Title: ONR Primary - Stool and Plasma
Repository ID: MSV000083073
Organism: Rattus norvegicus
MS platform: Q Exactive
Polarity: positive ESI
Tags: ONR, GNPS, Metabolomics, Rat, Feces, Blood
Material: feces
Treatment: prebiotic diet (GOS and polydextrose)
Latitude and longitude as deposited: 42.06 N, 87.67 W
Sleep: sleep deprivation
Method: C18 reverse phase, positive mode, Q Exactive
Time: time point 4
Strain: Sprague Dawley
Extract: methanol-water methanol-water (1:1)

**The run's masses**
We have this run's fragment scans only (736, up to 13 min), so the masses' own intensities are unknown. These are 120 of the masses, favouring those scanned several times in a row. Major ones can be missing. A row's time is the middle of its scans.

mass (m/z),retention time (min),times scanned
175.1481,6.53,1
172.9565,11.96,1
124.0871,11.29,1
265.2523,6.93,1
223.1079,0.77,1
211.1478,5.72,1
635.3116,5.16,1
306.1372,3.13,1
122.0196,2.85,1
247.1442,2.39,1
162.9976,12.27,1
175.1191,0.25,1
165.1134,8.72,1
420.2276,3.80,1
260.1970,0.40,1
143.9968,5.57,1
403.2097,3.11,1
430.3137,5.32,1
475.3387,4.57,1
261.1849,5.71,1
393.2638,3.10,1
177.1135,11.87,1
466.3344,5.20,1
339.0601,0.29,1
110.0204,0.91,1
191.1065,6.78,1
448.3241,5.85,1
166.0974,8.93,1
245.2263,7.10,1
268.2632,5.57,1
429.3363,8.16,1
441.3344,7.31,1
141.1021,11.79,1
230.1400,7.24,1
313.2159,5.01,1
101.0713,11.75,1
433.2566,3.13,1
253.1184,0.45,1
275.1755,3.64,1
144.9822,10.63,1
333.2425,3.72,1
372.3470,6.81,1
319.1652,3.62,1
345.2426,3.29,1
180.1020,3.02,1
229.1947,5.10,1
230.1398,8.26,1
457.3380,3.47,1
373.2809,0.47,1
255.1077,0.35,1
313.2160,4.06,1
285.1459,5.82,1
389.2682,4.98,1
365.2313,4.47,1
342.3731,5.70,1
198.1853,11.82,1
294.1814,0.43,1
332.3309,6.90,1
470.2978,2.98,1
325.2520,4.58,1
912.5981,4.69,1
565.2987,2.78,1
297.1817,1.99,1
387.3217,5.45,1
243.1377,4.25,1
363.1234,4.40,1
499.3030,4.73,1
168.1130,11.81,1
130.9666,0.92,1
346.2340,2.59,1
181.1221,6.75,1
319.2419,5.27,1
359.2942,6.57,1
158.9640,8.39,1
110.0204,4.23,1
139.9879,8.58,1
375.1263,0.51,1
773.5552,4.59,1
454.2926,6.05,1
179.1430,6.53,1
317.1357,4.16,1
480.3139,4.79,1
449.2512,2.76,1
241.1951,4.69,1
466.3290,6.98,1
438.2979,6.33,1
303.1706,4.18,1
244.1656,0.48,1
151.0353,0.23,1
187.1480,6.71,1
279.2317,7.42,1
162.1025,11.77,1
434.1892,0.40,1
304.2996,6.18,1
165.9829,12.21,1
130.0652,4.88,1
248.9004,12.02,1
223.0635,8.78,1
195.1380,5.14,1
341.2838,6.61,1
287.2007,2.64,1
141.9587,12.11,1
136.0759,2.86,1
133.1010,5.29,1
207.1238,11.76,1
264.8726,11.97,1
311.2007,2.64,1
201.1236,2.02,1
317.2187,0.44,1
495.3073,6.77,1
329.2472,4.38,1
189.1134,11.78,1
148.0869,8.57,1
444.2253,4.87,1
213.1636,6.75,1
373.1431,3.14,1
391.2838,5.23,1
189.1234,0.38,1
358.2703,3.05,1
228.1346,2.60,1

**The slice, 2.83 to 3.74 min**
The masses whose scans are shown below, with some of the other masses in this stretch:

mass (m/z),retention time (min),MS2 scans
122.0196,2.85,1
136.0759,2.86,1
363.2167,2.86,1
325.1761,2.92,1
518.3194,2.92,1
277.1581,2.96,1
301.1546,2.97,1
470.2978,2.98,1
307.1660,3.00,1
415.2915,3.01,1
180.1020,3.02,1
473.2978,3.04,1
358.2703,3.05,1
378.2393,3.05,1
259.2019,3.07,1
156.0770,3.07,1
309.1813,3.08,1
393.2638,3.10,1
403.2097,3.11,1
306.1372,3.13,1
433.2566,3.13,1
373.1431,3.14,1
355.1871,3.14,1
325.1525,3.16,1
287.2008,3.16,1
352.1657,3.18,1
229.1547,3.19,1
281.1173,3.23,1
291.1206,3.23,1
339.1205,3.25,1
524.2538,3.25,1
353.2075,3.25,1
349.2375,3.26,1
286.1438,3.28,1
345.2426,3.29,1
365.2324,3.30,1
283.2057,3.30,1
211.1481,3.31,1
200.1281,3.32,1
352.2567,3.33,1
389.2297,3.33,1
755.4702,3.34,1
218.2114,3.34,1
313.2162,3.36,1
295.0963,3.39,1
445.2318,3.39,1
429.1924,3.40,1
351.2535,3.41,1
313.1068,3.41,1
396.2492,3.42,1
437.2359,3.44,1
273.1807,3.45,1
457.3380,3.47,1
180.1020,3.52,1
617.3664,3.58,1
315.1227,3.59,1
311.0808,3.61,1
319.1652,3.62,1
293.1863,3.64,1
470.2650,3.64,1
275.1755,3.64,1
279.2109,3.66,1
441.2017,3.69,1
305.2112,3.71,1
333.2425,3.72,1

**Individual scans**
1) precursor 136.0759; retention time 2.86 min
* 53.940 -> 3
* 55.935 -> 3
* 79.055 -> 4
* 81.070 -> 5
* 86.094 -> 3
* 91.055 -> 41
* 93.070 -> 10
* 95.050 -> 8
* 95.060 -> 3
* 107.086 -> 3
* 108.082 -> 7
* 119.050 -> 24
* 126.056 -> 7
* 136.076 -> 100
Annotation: Ion formula C8H10NO+; adduct and structure open.
Fragment ions: 79.055: C6H7+ (C2H3NO lost); 81.070: C6H9+ (C2HNO lost); 91.055: C7H7+ (CH3NO lost); 93.070: C7H9+ (HNCO lost); 95.050: C6H7O+ (C2H3N lost); 108.082: C7H10N+ (CO lost); 119.050: C8H7O+ (NH3 lost); 136.076: precursor

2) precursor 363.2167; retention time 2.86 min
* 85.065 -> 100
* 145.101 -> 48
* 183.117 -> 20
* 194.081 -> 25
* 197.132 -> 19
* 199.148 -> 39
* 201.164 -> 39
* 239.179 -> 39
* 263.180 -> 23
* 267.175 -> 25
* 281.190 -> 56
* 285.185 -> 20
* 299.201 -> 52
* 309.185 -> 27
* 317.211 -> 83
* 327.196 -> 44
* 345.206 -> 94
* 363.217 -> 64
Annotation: Ion formula C21H31O5+; adduct and structure open. Class: Steroids and steroid derivatives.
Fragment ions: 85.065: C5H9O+; 145.101: C11H13+; 183.117: C14H15+; 197.132: C15H17+; 199.148: C15H19+; 201.164: C15H21+; 239.179: C18H23+; 263.180: C20H23+; 267.175: C19H23O+; 281.190: C20H25O+; 285.185: C19H25O2+ (C2H6O3 lost); 299.201: C20H27O2+ (CH2O2 + H2O lost); 309.185: C21H25O2+ (3 H2O lost); 317.211: C20H29O3+ (CH2O2 lost); 327.196: C21H27O3+ (2 H2O lost); 345.206: C21H29O4+ (H2O lost); 363.217: precursor

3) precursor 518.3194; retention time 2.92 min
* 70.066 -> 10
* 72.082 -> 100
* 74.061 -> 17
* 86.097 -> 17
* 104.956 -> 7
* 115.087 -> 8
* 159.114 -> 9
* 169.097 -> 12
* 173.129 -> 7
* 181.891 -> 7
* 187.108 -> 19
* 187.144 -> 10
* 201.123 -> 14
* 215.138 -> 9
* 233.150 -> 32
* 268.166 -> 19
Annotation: Ion formula C23H44N5O8+; adduct and structure open. Class: Carboxylic acids and derivatives.
Fragment ions: 70.066: C4H8N+; 72.082: C4H10N+; 74.061: C3H8NO+; 86.097: C5H12N+; 115.087: C5H11N2O+; 159.114: C7H15N2O2+; 169.097: C8H13N2O2+; 173.129: C8H17N2O2+; 187.108: C8H15N2O3+; 187.144: C9H19N2O2+; 233.150: C10H21N2O4+; 268.166: C13H22N3O3+

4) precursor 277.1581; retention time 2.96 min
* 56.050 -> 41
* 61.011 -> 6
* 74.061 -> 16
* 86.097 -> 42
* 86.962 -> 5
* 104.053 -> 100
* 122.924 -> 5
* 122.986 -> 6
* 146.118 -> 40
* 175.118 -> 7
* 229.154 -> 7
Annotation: C12H25N2O3S+; most likely C12H24N2O3S as [M+H]+. No structure assigned. Class: Carboxylic acids and derivatives.
Fragment ions: 56.050: C3H6N+; 61.011: C2H5S+; 74.061: C3H8NO+; 86.097: C5H12N+; 104.053: C4H10NS+; 146.118: C7H16NO2+
Ranked candidates for C12H24N2O3S [M+H]+: 0.18 COC(=O)C(CC(C)C)NC(=O)C(N)CCSC (in silico); 0.82 something else

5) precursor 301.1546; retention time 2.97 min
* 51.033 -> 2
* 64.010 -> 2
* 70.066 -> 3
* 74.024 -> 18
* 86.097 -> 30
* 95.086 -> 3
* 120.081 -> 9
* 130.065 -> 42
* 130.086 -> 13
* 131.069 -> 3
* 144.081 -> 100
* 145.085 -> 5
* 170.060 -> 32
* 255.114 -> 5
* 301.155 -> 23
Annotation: Ion formula C17H21N2O3+; adduct and structure open.
Fragment ions: 74.024: C2H4NO2+; 86.097: C5H12N+; 120.081: C8H10N+; 130.065: C9H8N+; 130.086: C6H12NO2+; 144.081: C10H10N+; 170.060: C11H8NO+; 255.114: C15H15N2O2+ (C2H6O lost); 301.155: precursor

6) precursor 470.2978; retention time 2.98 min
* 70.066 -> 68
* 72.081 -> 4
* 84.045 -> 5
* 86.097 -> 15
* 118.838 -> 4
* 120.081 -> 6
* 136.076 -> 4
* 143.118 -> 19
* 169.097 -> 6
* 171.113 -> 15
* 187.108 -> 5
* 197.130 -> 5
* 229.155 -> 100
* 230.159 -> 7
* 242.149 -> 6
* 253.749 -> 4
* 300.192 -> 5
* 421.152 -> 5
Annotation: C22H40N5O6+; most likely C22H39N5O6 as [M+H]+. No structure assigned. Class: Polypeptides.
Fragment ions: 70.066: C4H8N+; 84.045: C4H6NO+; 86.097: C5H12N+; 120.081: C8H10N+; 143.118: C7H15N2O+; 169.097: C8H13N2O2+; 171.113: C8H15N2O2+; 187.108: C8H15N2O3+; 197.130: C10H17N2O2+; 229.155: C11H21N2O3+; 300.192: C14H26N3O4+

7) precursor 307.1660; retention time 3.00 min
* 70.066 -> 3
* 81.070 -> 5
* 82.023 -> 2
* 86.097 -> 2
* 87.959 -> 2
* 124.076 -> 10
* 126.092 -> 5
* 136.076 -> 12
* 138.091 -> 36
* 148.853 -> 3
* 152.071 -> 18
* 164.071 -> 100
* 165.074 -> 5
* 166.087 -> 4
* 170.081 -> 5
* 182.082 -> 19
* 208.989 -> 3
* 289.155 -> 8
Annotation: Ion formula C16H23N2O4+; adduct and structure open.
Fragment ions: 81.070: C6H9+; 124.076: C7H10NO+; 126.092: C7H12NO+; 136.076: C8H10NO+; 138.091: C8H12NO+; 152.071: C8H10NO2+; 164.071: C9H10NO2+; 170.081: C8H12NO3+; 182.082: C9H12NO3+; 289.155: C16H21N2O3+ (H2O lost)

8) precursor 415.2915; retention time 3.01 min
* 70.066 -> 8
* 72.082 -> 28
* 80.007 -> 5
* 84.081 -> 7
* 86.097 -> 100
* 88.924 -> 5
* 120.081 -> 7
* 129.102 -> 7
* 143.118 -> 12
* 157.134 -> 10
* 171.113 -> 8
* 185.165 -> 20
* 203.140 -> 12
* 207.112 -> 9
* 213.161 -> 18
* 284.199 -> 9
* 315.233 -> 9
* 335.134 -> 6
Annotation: C20H39N4O5+; most likely C20H38N4O5 as [M+H]+. No structure assigned. Class: Polypeptides.
Fragment ions: 70.066: C4H8N+; 72.082: C4H10N+; 84.081: C5H10N+; 86.097: C5H12N+; 120.081: C8H10N+; 129.102: C6H13N2O+; 143.118: C7H15N2O+; 157.134: C8H17N2O+; 171.113: C8H15N2O2+; 185.165: C10H21N2O+; 203.140: C9H19N2O3+; 213.161: C11H21N2O2+

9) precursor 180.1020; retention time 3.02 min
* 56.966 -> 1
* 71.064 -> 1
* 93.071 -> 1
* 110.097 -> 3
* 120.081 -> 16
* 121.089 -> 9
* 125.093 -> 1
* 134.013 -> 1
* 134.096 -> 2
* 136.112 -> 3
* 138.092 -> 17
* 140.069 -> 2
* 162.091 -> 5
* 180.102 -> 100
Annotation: Ion formula C10H14NO2+; adduct and structure open.
Fragment ions: 93.071: C7H9+ (C3H5NO2 lost); 110.097: C7H12N+ (C3H2O2 lost); 120.081: C8H10N+ (C2H4O2 lost); 121.089: C8H11N+•; 134.096: C9H12N+ (CH2O2 lost); 136.112: C9H14N+ (CO2 lost); 138.092: C8H12NO+ (C2H2O lost); 162.091: C10H12NO+ (H2O lost); 180.102: precursor

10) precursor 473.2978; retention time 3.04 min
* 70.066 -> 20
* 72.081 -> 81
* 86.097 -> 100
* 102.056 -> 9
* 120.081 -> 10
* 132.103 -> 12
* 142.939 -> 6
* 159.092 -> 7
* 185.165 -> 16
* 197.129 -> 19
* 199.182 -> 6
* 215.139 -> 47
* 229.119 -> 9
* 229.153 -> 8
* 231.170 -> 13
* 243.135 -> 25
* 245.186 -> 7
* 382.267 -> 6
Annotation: C22H41N4O7+; most likely C22H40N4O7 as [M+H]+. No structure assigned.
Fragment ions: 70.066: C4H8N+; 72.081: C4H10N+; 86.097: C5H12N+; 102.056: C4H8NO2+; 120.081: C8H10N+; 132.103: C6H14NO2+; 159.092: C10H11N2+; 185.165: C10H21N2O+; 197.129: C10H17N2O2+; 199.182: C11H23N2O+; 215.139: C10H19N2O3+; 229.119: C10H17N2O4+; 231.170: C11H23N2O3+; 243.135: C11H19N2O4+; 245.186: C12H25N2O3+

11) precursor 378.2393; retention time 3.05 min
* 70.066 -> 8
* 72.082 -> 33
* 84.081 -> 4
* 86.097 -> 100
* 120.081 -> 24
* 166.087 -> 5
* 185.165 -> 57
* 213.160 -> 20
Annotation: C20H32N3O4+; most likely C20H31N3O4 as [M+H]+. No structure assigned. Class: Polypeptides.
Fragment ions: 70.066: C4H8N+; 72.082: C4H10N+; 84.081: C5H10N+; 86.097: C5H12N+; 120.081: C8H10N+; 166.087: C9H12NO2+; 185.165: C10H21N2O+; 213.160: C11H21N2O2+
Ranked candidates for C20H31N3O4 [M+H]+: 0.44 Ile-Val-Phe, CCC(C)C(N)C(=O)NC(C(=O)NC(Cc1ccccc1)C(=O)O)C(C)C; 0.04 Leu-Val-Phe, CC(C)CC(N)C(=O)NC(C(=O)NC(Cc1ccccc1)C(=O)O)C(C)C; 0.03 Val-Ile-Phe, CCC(C)C(NC(=O)C(N)C(C)C)C(=O)NC(Cc1ccccc1)C(=O)O; 0.49 something else

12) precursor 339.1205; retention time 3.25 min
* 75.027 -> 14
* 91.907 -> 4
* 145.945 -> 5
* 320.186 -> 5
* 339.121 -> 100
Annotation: Ion formula C18H20NaO5+; adduct and structure open. This ion alone may not settle the call.

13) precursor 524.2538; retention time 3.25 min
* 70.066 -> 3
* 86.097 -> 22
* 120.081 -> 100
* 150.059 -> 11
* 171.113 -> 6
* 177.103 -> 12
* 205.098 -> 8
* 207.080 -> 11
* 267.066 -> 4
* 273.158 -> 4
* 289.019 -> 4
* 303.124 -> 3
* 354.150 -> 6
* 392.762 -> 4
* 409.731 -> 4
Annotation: C24H38N5O6S+; most likely C24H37N5O6S as [M+H]+. No structure assigned. Class: Polypeptides.
Fragment ions: 86.097: C5H12N+; 120.081: C8H10N+; 150.059: C5H12NO2S+; 171.113: C8H15N2O2+; 177.103: C10H13N2O+; 205.098: C11H13N2O2+; 354.150: C16H24N3O4S+

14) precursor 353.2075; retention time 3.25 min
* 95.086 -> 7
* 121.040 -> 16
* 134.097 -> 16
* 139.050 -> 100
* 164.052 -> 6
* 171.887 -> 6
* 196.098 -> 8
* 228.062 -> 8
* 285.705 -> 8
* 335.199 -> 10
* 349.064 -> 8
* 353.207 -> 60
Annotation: Losses from the precursor: H2O to 335.199. Tentative formulas, best first: C18H29N2O5+, score 0.89. If right, neutral C18H28N2O5, [M+H]+. Assuming C18H29N2O5+: peaks explained: 335.199 C18H27N2O4+, 196.098 C10H14NO3+, 139.050 C6H7N2O2+, 134.097 C9H12N+, 121.040 C6H5N2O+, 95.086 C7H11+. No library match.

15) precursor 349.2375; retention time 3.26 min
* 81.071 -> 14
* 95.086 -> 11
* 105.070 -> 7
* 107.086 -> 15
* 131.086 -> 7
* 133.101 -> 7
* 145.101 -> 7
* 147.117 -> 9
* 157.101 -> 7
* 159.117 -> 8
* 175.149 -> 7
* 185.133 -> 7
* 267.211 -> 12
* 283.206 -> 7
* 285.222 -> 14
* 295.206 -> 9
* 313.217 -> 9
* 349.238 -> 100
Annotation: Tentatively Alfadolone, CC12CC(=O)C3C(CCC4CC(O)CCC43C)C1CCC2C(=O)CO or a related isomer (C21H32O4, [M+H]+).
Fragment ions: 81.071: C6H9+; 95.086: C7H11+; 105.070: C8H9+; 107.086: C8H11+; 131.086: C10H11+; 133.101: C10H13+; 145.101: C11H13+; 147.117: C11H15+; 157.101: C12H13+; 159.117: C12H15+; 175.149: C13H19+; 185.133: C14H17+; 267.211: C20H27+; 283.206: C20H27O+; 285.222: C20H29O+ (CH2O2 + H2O lost); 295.206: C21H27O+ (3 H2O lost); 313.217: C21H29O2+ (2 H2O lost); 349.238: precursor
Ranked candidates for C21H32O4 [M+H]+: 0.40 Alfadolone, CC12CC(=O)C3C(CCC4CC(O)CCC43C)C1CCC2C(=O)CO; 0.10 CC(=O)C1(O)CCC2C3CCC4CC(O)CCC4(C)C3C(=O)CC21C; 0.04 CC12CC(C(=O)O)C(=O)CC1CCC1C2CCC2(C)C1CCC2(C)O; 0.03 17alpha,21-Dihydroxypregnenolone, CC12CCC(O)CC1=CCC1C2CCC2(C)C1CCC2(O)C(=O)CO; 0.03 CC12CCC(O)CC1CCC1C2CCC2(C)C1CC1OC12C(=O)CO; 0.40 something else

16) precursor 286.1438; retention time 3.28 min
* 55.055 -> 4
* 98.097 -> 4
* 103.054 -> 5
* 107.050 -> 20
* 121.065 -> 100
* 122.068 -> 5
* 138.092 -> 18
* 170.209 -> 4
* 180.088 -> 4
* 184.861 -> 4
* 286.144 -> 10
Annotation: Likely 3-(4-hydroxyphenyl)-N-[2-(4-hydroxyphenyl)ethyl]propanamide, O=C(CCc1ccc(O)cc1)NCCc1ccc(O)cc1 (C17H19NO3, [M+H]+). Class: Phenols.
Fragment ions: 103.054: C8H7+; 107.050: C7H7O+ hydroxybenzyl; 121.065: C8H9O+ (piece *CCc1ccc(O)cc1); 138.092: C8H12NO+ (piece *NCCc1ccc(O)cc1); 286.144: precursor
Ranked candidates for C17H19NO3 [M+H]+: 0.72 3-(4-hydroxyphenyl)-N-[2-(4-hydroxyphenyl)ethyl]propanamide, O=C(CCc1ccc(O)cc1)NCCc1ccc(O)cc1; 0.28 something else

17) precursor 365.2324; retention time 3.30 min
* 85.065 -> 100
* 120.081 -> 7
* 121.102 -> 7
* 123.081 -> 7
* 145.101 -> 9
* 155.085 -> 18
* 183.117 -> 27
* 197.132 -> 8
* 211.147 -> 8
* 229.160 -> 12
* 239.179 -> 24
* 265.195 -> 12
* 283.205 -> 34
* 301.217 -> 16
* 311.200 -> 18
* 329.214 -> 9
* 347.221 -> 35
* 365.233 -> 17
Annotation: Ion formula C21H33O5+; adduct and structure open.
Fragment ions: 85.065: C5H9O+; 121.102: C9H13+; 123.081: C8H11O+; 145.101: C11H13+; 155.085: C12H11+; 183.117: C14H15+; 197.132: C15H17+; 229.160: C16H21O+; 239.179: C18H23+; 265.195: C20H25+; 283.205: C20H27O+; 301.217: C20H29O2+ (CH2O2 + H2O lost); 311.200: C21H27O2+ (3 H2O lost); 347.221: C21H31O4+ (H2O lost); 365.233: precursor
Ranked candidates for C21H32O5 [M+H]+: 0.10 CC(=O)C1CCC2C3CC(=O)C4(O)CC(O)C(O)CC4(C)C3CCC12C; 0.08 CC(=O)C1CCC2C3COC(=O)C4CC(O)C(O)CC4(C)C3CCC12C; 0.82 something else

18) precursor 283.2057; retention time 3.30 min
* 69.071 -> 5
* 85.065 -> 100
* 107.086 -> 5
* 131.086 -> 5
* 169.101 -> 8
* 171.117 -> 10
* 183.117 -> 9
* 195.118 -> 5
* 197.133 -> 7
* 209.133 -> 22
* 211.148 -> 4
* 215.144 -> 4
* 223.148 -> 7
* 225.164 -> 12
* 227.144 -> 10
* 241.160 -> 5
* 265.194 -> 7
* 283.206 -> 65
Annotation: Ion formula C20H27O+; adduct and structure open.
Fragment ions: 69.071: C5H9+; 85.065: C5H9O+; 107.086: C8H11+; 131.086: C10H11+; 169.101: C13H13+; 171.117: C13H15+; 183.117: C14H15+; 195.118: C15H15+ (C5H12O lost); 197.133: C15H17+ (C5H10O lost); 209.133: C16H17+ (C4H10O lost); 211.148: C16H19+ (C4H8O lost); 215.144: C15H19O+ (C5H8 lost); 223.148: C17H19+ (C3H8O lost); 225.164: C17H21+ (C3H6O lost); 227.144: C16H19O+ (C4H8 lost); 241.160: C17H21O+ (C3H6 lost); 283.206: precursor

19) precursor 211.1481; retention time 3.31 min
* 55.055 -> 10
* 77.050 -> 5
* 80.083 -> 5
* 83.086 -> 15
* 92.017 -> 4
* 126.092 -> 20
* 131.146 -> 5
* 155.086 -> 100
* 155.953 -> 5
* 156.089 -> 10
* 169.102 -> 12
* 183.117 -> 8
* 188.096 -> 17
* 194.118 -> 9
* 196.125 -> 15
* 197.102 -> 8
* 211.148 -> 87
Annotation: Tentative composition C16H19+. May be an in-source fragment.
Fragment ions: 55.055: C4H7+; 83.086: C6H11+; 155.086: C12H11+ (C4H8 lost); 169.102: C13H13+ (C3H6 lost); 183.117: C14H15+ (C2H4 lost); 196.125: C15H16+•; 211.148: precursor

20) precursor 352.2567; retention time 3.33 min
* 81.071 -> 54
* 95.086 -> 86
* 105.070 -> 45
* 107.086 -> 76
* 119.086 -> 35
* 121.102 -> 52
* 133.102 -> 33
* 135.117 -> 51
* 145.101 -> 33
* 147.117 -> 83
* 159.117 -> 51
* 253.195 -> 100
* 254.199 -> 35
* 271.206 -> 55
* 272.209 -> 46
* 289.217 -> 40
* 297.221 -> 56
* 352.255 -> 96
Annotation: C21H35O4+; most likely C21H34O4 as [M+H]+. No structure assigned. The selected precursor is its M+1 isotope peak.

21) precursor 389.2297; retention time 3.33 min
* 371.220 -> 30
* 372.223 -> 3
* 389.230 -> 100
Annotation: [M+Na]+ of C21H34O5; best candidate, uncertain: Arbaprostil, CCCCCC(C)(O)C=CC1C(O)CC(=O)C1CC=CCCCC(=O)O. Class: Fatty Acyls.
Fragment ions: 371.220: C21H32NaO4+ (H2O lost); 389.230: precursor
Ranked candidates for C21H34O5 [M+Na]+: 0.65 Arbaprostil, CCCCCC(C)(O)C=CC1C(O)CC(=O)C1CC=CCCCC(=O)O; 0.04 Prostaglandin E2 methyl ester, CCCCCC(O)C=CC1C(O)CC(=O)C1CC=CCCCC(=O)OC; 0.03 CCCCCC(O)C=CC1C(CCCCCCC(=O)O)=C(C=O)CC1O; 0.28 something else

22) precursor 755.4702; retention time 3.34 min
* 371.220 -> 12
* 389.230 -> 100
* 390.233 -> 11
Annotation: Comes out with scan 21, and the two masses fit one molecule, C21H34O5, as [M+Na]+ there and [2M+Na]+ here. That would make the ion C42H68NaO10+.
Fragment ions: 371.220: C21H32NaO4+; 389.230: C21H34NaO5+

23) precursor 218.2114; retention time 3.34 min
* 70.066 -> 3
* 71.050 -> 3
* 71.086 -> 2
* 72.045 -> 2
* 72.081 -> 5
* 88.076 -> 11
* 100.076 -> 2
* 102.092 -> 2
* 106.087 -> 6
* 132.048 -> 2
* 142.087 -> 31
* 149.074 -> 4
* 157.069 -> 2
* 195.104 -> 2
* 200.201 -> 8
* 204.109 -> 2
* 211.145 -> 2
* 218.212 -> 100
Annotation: Ion formula C12H28NO2+; adduct and structure open. Class: Fatty Acyls.
Fragment ions: 71.050: C4H7O+; 71.086: C5H11+; 200.201: C12H26NO+ (H2O lost); 218.212: precursor

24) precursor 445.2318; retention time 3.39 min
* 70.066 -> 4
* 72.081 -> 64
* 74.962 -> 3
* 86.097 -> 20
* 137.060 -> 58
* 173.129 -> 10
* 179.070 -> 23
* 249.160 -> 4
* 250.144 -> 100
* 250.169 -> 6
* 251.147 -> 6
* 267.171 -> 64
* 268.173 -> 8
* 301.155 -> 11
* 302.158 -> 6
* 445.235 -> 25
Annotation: [M+H]+ of C24H32N2O6; best candidate, uncertain: JBIR-94, COc1cc(CCC(=O)NCCCCNC(=O)CCc2ccc(O)c(OC)c2)ccc1O. Class: Phenols.
Fragment ions: 70.066: C4H8N+; 72.081: C4H10N+; 86.097: C5H12N+; 137.060: C8H9O2+; 173.129: C8H17N2O2+; 179.070: C10H11O3+; 249.160: C14H21N2O2+; 250.144: C14H20NO3+; 267.171: C14H23N2O3+; 301.155: C17H21N2O3+; 445.235: precursor
Ranked candidates for C24H32N2O6 [M+H]+: 0.69 JBIR-94, COc1cc(CCC(=O)NCCCCNC(=O)CCc2ccc(O)c(OC)c2)ccc1O; 0.31 something else

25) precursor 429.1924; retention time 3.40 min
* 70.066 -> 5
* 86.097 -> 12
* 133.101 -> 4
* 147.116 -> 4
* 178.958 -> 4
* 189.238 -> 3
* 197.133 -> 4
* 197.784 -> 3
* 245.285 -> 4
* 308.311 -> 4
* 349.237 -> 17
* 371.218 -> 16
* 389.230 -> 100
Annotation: Losses from the precursor: SO3 to 349.237. Small ions: 86.097 C5H12N+. No confident formula. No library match.

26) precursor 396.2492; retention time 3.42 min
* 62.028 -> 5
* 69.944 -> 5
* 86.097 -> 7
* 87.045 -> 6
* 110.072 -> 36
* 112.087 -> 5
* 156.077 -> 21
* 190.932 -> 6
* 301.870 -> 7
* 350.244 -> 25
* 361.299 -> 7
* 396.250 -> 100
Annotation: C20H34N3O5+; most likely C20H33N3O5 as [M+H]+. No structure assigned. Class: Carboxylic acids and derivatives.
Fragment ions: 86.097: C5H12N+; 87.045: C4H7O2+; 110.072: C5H8N3+; 112.087: C5H10N3+; 156.077: C6H10N3O2+; 350.244: C19H32N3O3+ (CH2O2 lost); 396.250: precursor
Ranked candidates for C20H33N3O5 [M+H]+: 0.20 O=C(O)CCCCCCCCCCCCC(=O)NC(Cc1cnc[nH]1)C(=O)O (in silico); 0.80 something else

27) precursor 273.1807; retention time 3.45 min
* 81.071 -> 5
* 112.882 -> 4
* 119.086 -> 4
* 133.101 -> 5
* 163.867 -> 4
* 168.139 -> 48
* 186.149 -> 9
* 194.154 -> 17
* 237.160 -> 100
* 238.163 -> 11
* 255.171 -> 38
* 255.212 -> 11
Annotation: C13H25N2O4+; most likely C13H24N2O4 as [M+H]+. No structure assigned. Class: Fatty Acyls.
Fragment ions: 81.071: C6H9+; 119.086: C9H11+; 133.101: C10H13+; 168.139: C10H18NO+; 186.149: C10H20NO2+ (C3H5NO2 lost); 194.154: C12H20NO+ (CH5NO3 lost); 237.160: C13H21N2O2+ (2 H2O lost); 255.171: C13H23N2O3+ (H2O lost)

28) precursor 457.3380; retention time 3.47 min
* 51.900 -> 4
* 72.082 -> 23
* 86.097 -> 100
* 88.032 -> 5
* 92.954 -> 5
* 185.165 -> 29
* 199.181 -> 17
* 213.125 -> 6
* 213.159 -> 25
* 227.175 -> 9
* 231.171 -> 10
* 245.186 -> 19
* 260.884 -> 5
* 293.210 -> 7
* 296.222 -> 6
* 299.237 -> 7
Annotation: C23H45N4O5+; most likely C23H44N4O5 as [M+H]+. No structure assigned.
Fragment ions: 72.082: C4H10N+; 86.097: C5H12N+; 185.165: C10H21N2O+; 199.181: C11H23N2O+; 227.175: C12H23N2O2+; 231.171: C11H23N2O3+; 245.186: C12H25N2O3+; 296.222: C17H30NO3+; 299.237: C21H31O+

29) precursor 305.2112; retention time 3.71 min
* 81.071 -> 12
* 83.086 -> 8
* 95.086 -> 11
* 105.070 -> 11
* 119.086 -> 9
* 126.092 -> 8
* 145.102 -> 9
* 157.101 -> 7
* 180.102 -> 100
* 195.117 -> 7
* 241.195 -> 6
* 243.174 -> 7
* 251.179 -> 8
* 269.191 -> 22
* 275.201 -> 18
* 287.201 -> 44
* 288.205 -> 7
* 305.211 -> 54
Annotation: Ion formula C19H29O3+; adduct and structure open.
Fragment ions: 81.071: C6H9+; 83.086: C6H11+; 95.086: C7H11+; 105.070: C8H9+; 119.086: C9H11+; 145.102: C11H13+; 157.101: C12H13+; 243.174: C17H23O+ (C2H6O2 lost); 251.179: C19H23+ (3 H2O lost); 269.191: C19H25O+ (2 H2O lost); 275.201: C18H27O2+ (CH2O lost); 287.201: C19H27O2+ (H2O lost); 305.211: precursor
Ranked candidates for C19H28O3 [M+H]+: 0.20 CC12CCC3C(CC(O)C4=CCCCC43CO)C1CCC2=O; 0.17 CC12CCC3C(CC=C4C(O)CCCC43CO)C1CCC2=O; 0.11 Androst-5-en-17-one, 3.beta.,19-dihydroxy-, CC12CCC3C(CC=C4CC(O)CCC43CO)C1CCC2=O; 0.52 something else

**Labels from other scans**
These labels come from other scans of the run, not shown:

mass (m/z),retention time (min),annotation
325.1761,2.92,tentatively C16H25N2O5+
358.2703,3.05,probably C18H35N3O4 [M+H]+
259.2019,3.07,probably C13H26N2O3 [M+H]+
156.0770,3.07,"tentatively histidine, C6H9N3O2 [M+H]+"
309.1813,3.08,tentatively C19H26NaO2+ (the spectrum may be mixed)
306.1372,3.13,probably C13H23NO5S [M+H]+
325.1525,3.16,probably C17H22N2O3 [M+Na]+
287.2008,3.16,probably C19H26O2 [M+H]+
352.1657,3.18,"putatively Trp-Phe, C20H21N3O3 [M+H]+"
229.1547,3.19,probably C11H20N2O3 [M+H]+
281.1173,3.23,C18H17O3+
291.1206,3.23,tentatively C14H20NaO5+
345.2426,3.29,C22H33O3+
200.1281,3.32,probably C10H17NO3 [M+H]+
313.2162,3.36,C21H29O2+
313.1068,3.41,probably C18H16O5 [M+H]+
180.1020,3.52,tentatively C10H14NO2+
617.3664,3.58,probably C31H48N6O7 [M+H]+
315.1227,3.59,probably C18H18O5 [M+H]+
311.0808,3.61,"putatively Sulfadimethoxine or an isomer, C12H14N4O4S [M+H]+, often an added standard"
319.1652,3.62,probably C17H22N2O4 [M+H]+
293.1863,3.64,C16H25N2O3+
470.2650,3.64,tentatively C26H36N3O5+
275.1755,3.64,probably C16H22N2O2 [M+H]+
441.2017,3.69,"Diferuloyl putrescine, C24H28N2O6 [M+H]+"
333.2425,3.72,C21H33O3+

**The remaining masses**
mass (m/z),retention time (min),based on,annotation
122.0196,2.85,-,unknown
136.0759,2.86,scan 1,C8H10NO+
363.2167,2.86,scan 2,C21H31O5+
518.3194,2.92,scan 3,C23H44N5O8+
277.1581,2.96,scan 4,probably C12H24N2O3S [M+H]+
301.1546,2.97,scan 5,C17H21N2O3+
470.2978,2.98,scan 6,probably C22H39N5O6 [M+H]+
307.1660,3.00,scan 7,C16H23N2O4+
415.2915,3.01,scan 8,probably C20H38N4O5 [M+H]+
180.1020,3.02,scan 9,C10H14NO2+
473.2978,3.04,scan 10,probably C22H40N4O7 [M+H]+
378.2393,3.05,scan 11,probably C20H31N3O4 [M+H]+
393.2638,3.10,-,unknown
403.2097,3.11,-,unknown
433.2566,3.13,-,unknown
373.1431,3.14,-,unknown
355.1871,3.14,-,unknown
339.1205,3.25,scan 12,probably C18H20NaO5+
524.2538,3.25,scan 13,probably C24H37N5O6S [M+H]+
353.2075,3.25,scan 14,unknown
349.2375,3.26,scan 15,"tentatively Alfadolone or an isomer, C21H32O4 [M+H]+"
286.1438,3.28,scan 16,"likely 3-(4-hydroxyphenyl)-N-[2-(4-hydroxyphenyl)ethyl]propanamide, C17H19NO3 [M+H]+"
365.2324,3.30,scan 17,C21H33O5+
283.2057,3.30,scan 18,C20H27O+
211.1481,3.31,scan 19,tentatively C16H19+
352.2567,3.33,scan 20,perhaps an isotope peak of C21H35O4+
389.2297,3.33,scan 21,"tentatively Arbaprostil, C21H34O5 [M+Na]+"
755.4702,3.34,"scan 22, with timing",probably [2M+Na]+ of the molecule that gives 389.2297 (tentatively Arbaprostil)
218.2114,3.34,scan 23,C12H28NO2+
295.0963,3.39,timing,probably [M+H-H2O]+ of the molecule that gives 313.1068 (C18H16O5)
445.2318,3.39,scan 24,"tentatively JBIR-94, C24H32N2O6 [M+H]+"
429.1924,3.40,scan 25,unknown
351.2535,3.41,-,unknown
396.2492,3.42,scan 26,probably C20H33N3O5 [M+H]+
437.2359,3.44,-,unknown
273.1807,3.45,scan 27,probably C13H24N2O4 [M+H]+
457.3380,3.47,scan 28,probably C23H44N4O5 [M+H]+
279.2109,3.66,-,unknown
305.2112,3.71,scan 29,C19H29O3+

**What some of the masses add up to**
- At 3.33 min, 2 masses probably come from one molecule, tentatively Arbaprostil (C21H34O5): 389.2297 [M+Na]+ and 755.4702 [2M+Na]+.
- At 3.41 min, 2 masses probably come from one molecule, C18H16O5: 313.1068 [M+H]+ and 295.0963 [M+H-H2O]+.